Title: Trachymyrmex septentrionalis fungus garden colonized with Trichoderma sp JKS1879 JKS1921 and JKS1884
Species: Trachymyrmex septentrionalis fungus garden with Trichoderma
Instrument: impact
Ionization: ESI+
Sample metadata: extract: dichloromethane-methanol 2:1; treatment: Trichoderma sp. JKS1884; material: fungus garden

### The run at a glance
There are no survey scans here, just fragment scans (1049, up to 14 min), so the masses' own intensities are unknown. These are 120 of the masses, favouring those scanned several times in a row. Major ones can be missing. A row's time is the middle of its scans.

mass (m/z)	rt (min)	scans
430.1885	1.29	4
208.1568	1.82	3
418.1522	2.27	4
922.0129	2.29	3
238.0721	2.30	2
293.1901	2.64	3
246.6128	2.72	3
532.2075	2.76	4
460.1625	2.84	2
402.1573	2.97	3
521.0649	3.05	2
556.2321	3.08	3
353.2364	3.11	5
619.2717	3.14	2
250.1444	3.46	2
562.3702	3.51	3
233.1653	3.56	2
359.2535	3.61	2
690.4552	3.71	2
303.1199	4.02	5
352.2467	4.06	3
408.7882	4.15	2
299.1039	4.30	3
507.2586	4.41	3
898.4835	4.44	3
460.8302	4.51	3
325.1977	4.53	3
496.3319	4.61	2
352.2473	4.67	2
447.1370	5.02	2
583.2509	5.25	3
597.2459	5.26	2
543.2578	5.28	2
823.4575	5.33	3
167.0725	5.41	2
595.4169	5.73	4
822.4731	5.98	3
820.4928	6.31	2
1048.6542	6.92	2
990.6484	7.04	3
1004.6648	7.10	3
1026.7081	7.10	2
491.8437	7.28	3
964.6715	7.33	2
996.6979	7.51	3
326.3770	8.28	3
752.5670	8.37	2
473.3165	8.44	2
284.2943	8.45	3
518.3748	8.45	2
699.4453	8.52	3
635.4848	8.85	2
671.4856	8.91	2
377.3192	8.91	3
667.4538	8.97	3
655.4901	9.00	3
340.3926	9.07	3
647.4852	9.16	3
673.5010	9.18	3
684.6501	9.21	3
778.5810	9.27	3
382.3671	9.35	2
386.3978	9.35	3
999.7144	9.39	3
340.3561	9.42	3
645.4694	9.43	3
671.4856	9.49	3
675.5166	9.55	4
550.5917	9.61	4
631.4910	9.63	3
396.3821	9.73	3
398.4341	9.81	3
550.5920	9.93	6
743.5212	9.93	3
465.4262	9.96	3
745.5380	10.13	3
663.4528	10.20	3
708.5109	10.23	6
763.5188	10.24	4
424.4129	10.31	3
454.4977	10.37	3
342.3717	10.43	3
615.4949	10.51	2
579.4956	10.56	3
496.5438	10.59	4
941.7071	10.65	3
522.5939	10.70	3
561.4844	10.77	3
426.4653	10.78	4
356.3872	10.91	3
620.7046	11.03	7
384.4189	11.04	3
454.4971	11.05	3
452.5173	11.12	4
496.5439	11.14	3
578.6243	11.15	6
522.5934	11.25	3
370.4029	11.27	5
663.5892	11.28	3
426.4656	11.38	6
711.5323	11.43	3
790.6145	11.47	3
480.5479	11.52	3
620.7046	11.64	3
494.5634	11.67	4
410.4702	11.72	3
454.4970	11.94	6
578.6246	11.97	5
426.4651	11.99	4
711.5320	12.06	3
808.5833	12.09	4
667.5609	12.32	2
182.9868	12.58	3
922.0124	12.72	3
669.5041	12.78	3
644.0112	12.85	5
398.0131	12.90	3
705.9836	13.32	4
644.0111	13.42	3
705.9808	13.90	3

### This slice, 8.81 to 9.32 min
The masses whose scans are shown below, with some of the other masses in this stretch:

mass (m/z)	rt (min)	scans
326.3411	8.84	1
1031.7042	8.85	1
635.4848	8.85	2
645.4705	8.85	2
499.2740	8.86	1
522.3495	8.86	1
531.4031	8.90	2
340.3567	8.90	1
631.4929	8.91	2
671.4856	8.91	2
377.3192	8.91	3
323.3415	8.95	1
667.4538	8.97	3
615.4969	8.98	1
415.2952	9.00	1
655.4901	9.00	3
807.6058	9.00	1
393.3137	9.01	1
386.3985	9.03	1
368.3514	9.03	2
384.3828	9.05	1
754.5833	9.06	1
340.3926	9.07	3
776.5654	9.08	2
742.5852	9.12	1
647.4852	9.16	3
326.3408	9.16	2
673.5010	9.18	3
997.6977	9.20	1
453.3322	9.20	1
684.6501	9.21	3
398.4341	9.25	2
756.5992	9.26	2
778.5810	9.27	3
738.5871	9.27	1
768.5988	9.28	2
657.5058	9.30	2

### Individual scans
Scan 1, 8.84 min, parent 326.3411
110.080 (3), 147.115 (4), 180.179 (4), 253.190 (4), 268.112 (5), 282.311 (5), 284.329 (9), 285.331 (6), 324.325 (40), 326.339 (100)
Formula candidates: C21H44NO+ 0.09.

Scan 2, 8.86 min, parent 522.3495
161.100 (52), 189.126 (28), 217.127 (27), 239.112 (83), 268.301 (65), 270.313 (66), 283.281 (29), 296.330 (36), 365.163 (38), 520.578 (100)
Unknown.

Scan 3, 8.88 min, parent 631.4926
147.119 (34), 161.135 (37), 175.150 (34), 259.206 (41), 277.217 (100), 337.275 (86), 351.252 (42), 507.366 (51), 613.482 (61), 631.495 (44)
Tentative composition C39H67O6+.
Peak formulas, by exact mass:
161.135 = C12H17+
175.150 = C13H19+
259.206 = C18H27O+
277.217 = C18H29O2+
337.275 = C21H37O3+
351.252 = C21H35O4+
613.482 = C39H65O5+
631.495 = C39H67O6+ (precursor)

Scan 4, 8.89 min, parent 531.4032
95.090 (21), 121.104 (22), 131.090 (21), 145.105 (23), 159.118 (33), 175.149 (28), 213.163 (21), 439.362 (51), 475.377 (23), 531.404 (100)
The ion is C33H55O5+.

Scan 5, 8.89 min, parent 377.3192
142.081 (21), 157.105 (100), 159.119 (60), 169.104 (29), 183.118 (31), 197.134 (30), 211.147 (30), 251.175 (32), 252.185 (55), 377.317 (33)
Tentative composition C28H41+. A better scan would help confirm this. Some main peaks are unassigned, so the spectrum may be mixed.

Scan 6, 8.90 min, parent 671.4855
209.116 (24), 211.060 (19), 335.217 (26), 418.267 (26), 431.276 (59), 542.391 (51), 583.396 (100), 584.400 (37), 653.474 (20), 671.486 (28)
Formula candidates: C36H67N2O9+ 0.17.

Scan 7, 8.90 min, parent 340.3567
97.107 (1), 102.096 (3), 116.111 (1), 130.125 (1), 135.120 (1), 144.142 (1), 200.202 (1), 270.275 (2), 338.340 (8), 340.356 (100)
Tentative composition C22H46NO+. A better scan would help confirm this.

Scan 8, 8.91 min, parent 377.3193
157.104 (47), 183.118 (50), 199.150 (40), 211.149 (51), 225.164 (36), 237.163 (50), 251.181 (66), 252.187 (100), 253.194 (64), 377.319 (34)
Tentative composition C28H41+.
Peak formulas, by exact mass:
183.118 = C14H15+
199.150 = C15H19+
211.149 = C16H19+
225.164 = C17H21+
251.181 = C19H23+
252.187 = C19H24+•
377.319 = C28H41+ (precursor)
Candidates, with the chance of each:
CC(C)C(C)C=CC(C)C1CC=C2C3=C(CCC21C)C1(C)CCC(O)CC1=CC3 as [M+H-H2O]+, p=8%
CC(C)C(C)C=CC(C)C1CCC2C3=CC=C4C=CCCC4(C)C3=CCC21C as [M+H]+, p=7%
other, p=85%

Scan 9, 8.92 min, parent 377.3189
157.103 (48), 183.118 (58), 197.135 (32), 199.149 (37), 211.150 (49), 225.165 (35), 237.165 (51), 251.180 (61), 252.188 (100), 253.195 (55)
Tentative composition C28H41+.
Peak formulas, by exact mass:
183.118 = C14H15+
197.135 = C15H17+
199.149 = C15H19+
211.150 = C16H19+
225.165 = C17H21+
237.165 = C18H21+
251.180 = C19H23+
252.188 = C19H24+•
253.195 = C19H25+
Candidates, with the chance of each:
CC(C)C(C)C=CC(C)C1CC=C2C3=C(CCC21C)C1(C)CCC(O)CC1=CC3 as [M+H-H2O]+, p=8%
CC(C)C(C)C=CC(C)C1CCC2C3=CC=C4C=CCCC4(C)C3=CCC21C as [M+H]+, p=7%
other, p=85%

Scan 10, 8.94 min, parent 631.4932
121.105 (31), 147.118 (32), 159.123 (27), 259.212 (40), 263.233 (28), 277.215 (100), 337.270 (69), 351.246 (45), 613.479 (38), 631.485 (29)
Tentative composition C39H67O6+. A better scan would help confirm this. Some main peaks are unassigned, so the spectrum may be mixed.

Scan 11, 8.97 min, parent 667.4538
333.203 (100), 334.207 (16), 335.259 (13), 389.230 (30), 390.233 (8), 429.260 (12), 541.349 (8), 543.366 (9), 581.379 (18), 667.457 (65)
Tentative composition C39H64NaO7+.
Peak formulas, by exact mass:
333.203 = C18H30NaO4+
389.230 = C21H34NaO5+
429.260 = C24H38NaO5+
541.349 = C31H50NaO6+
543.366 = C31H52NaO6+
667.457 = C39H64NaO7+ (precursor)

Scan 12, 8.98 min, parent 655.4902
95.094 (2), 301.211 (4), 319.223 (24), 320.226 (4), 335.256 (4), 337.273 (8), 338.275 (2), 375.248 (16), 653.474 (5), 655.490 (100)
Tentative composition C39H68NaO6+. The call may need more than this one scan.

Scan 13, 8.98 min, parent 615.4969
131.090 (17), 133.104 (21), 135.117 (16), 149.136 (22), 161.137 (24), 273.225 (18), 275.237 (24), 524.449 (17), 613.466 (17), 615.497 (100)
Tentative composition C39H67O5+. A better scan would help confirm this.

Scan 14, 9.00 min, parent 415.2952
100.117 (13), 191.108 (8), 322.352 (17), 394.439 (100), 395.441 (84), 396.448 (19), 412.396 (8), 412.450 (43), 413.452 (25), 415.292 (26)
Tentative composition C28H40NaO+. This ion alone may not settle the call. Some main peaks are unassigned, so the spectrum may be mixed.

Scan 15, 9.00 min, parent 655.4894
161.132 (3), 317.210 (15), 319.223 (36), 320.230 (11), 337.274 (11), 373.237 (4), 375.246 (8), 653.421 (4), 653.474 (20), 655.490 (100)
Tentative composition C39H68NaO6+.

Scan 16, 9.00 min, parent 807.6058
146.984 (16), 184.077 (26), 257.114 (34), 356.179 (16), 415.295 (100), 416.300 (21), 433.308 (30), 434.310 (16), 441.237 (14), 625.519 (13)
Tentative composition C56H80NaO2+. This ion alone may not settle the call. Some main peaks are unassigned, so the spectrum may be mixed.

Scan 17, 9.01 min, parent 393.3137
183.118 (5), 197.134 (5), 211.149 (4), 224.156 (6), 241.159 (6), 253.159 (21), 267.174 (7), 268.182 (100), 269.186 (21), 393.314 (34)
Tentative composition C28H41O+. A better scan would help confirm this.
Peak formulas, by exact mass:
183.118 = C14H15+
197.134 = C15H17+
211.149 = C16H19+
241.159 = C17H21O+
253.159 = C18H21O+
267.174 = C19H23O+
268.182 = C19H24O+•
393.314 = C28H41O+ (precursor)
Candidates, with the chance of each:
Ergosta-4,6,8(14),22-tetraen-3-one, CC(C)C(C)C=CC(C)C1CCC2=C3C=CC4=CC(=O)CCC4(C)C3CCC21C as [M+H]+, p=18%
Ergosterol peroxide, CC(C)C(C)C=CC(C)C1CCC2C1(C)CCC1C23C=CC2(CC(O)CCC12C)OO3 as [M+H-2H2O]+, p=15%
other, p=67%

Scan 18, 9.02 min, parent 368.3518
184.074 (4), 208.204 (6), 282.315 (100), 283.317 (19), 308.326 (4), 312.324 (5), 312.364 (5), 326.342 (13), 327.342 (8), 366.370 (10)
The ion is C23H46NO2+. A better scan would help confirm this.

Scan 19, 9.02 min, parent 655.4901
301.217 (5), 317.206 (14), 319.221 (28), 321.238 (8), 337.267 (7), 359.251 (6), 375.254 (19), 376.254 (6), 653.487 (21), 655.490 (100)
Unassigned.

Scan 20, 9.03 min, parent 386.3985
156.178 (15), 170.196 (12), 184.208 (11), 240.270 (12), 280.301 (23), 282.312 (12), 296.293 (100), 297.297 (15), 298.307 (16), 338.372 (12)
Tentative composition C24H52NO2+. A better scan would help confirm this. Some main peaks are unassigned, so the spectrum may be mixed.

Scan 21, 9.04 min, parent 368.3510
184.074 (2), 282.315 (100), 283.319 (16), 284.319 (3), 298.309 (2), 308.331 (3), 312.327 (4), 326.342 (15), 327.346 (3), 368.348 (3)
The ion is C23H46NO2+.
Peak formulas, by exact mass:
282.315 = C19H40N+
312.327 = C20H42NO+
326.342 = C21H44NO+

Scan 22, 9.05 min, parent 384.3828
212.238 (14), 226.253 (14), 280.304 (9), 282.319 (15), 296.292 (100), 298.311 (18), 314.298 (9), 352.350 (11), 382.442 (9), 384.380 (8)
The ion is C24H50NO2+.

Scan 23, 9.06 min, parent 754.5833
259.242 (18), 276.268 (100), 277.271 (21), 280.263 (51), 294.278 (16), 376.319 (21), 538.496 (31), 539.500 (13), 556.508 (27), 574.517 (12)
C43H80NO9+; most likely C43H79NO9 as [M+H]+. No structure assigned.
Peak formulas, by exact mass:
259.242 = C19H31+
276.268 = C19H34N+
280.263 = C18H34NO+

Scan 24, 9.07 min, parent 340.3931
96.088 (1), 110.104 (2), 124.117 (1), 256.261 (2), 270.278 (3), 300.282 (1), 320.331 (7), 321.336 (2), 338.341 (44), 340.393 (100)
Tentative composition C23H50N+. A better scan would help confirm this.

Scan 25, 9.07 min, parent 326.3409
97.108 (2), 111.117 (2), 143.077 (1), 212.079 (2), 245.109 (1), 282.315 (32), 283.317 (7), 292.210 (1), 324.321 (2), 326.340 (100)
Formula candidates: C21H44NO+ 0.47.

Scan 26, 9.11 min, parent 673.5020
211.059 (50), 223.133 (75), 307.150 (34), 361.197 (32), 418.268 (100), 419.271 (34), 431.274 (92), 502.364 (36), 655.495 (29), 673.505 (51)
Formula only (level 4): C35H61FN10O2, [M+H]+.
Peak formulas, by exact mass:
418.268 = C19H32N9O2+
655.495 = C35H60FN10O+
673.505 = C35H62FN10O2+ (precursor)

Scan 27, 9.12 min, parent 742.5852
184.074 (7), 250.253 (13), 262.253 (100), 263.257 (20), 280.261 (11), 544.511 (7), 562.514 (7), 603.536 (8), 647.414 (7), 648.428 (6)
C42H80NO9+; most likely C42H79NO9 as [M+H]+. No structure assigned. Likely class: Sphingolipids.
Peak formulas, by exact mass:
250.253 = C17H32N+
262.253 = C18H32N+
544.511 = C36H66NO2+
603.536 = C39H71O4+

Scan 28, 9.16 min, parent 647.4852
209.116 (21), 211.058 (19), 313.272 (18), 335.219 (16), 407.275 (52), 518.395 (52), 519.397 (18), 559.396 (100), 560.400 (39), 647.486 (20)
Formula candidates: C34H67N2O9+ 0.50.

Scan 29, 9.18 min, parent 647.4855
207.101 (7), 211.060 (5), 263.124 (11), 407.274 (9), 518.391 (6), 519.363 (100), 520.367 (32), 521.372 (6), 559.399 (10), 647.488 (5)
Formula candidates: C34H67N2O9+ 0.44.

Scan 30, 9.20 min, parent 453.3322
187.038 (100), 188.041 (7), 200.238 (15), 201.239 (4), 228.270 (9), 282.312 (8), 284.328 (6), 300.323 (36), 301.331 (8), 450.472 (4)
Tentative composition C28H46NaO3+. This ion alone may not settle the call.
Peak formulas, by exact mass:
187.038 = C9H8NaO3+

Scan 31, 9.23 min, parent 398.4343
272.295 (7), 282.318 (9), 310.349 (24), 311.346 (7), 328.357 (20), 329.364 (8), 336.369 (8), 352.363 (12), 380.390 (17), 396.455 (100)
Tentative composition C26H56NO+. Some main peaks are unassigned, so the spectrum may be mixed.

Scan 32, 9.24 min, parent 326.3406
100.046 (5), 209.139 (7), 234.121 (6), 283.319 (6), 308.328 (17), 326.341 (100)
Tentative composition C21H44NO+.

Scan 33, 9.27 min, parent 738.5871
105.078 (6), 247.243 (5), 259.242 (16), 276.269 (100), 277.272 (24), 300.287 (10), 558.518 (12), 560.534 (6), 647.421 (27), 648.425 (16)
The ion is C43H80NO8+. Likely class: Sphingolipids.
Peak formulas, by exact mass:
247.243 = C18H31+
259.242 = C19H31+
276.269 = C19H34N+
558.518 = C41H66+•

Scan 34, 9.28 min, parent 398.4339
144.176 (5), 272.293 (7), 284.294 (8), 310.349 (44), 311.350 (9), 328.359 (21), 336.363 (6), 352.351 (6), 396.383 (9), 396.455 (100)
Tentative composition C26H56NO+. Some main peaks are unassigned, so the spectrum may be mixed.

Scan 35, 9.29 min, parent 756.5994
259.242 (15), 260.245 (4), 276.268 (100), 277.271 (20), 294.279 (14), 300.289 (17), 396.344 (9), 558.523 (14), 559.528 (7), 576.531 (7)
C43H82NO9+; most likely C43H81NO9 as [M+H]+. No structure assigned. Likely class: Sphingolipids.
Peak formulas, by exact mass:
259.242 = C19H31+
276.268 = C19H34N+
294.279 = C19H36NO+
300.289 = C18H38NO2+

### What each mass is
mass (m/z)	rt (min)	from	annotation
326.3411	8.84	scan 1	not assigned
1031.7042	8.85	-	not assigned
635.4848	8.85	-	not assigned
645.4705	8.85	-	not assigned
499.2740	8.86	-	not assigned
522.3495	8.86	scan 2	not assigned
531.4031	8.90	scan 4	probably C33H55O5+
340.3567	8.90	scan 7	tentatively C22H46NO+
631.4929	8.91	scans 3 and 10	tentatively C39H67O6+
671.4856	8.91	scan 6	not assigned
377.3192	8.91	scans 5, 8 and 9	tentatively C28H41+ (the spectrum may be mixed)
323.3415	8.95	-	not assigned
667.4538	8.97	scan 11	tentatively C39H64NaO7+
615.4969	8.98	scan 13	tentatively C39H67O5+
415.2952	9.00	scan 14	tentatively C28H40NaO+ (the spectrum may be mixed)
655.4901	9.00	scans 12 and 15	tentatively C39H68NaO6+
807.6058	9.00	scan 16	tentatively C56H80NaO2+ (the spectrum may be mixed)
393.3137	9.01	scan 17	tentatively C28H41O+
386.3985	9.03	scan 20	tentatively C24H52NO2+ (the spectrum may be mixed)
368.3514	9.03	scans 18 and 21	probably C23H46NO2+
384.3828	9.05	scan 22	probably C24H50NO2+
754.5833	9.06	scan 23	probably C43H79NO9 [M+H]+
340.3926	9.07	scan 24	tentatively C23H50N+
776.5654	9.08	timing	probably [M+Na]+ of the molecule that gives 754.5833 (C43H79NO9)
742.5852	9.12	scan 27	probably C42H79NO9 [M+H]+
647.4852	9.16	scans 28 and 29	not assigned
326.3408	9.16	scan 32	tentatively C21H44NO+
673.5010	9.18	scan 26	probably C35H61FN10O2 [M+H]+
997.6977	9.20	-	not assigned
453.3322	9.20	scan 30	tentatively C28H46NaO3+
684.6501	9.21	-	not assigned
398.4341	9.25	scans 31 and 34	tentatively C26H56NO+ (the spectrum may be mixed)
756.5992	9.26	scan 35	probably C43H81NO9 [M+H]+
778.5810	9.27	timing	probably [M+Na]+ of the molecule that gives 756.5992 (C43H81NO9)
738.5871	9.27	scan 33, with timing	probably [M+H-H2O]+ of the molecule that gives 756.5992 (C43H81NO9)
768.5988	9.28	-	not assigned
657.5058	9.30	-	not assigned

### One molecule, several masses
- At 9.06 min, 2 masses probably come from one molecule, C43H79NO9: 754.5833 [M+H]+ and 776.5654 [M+Na]+.
- At 9.26 min, 3 masses probably come from one molecule, C43H81NO9: 756.5992 [M+H]+, 778.5810 [M+Na]+ and 738.5871 [M+H-H2O]+.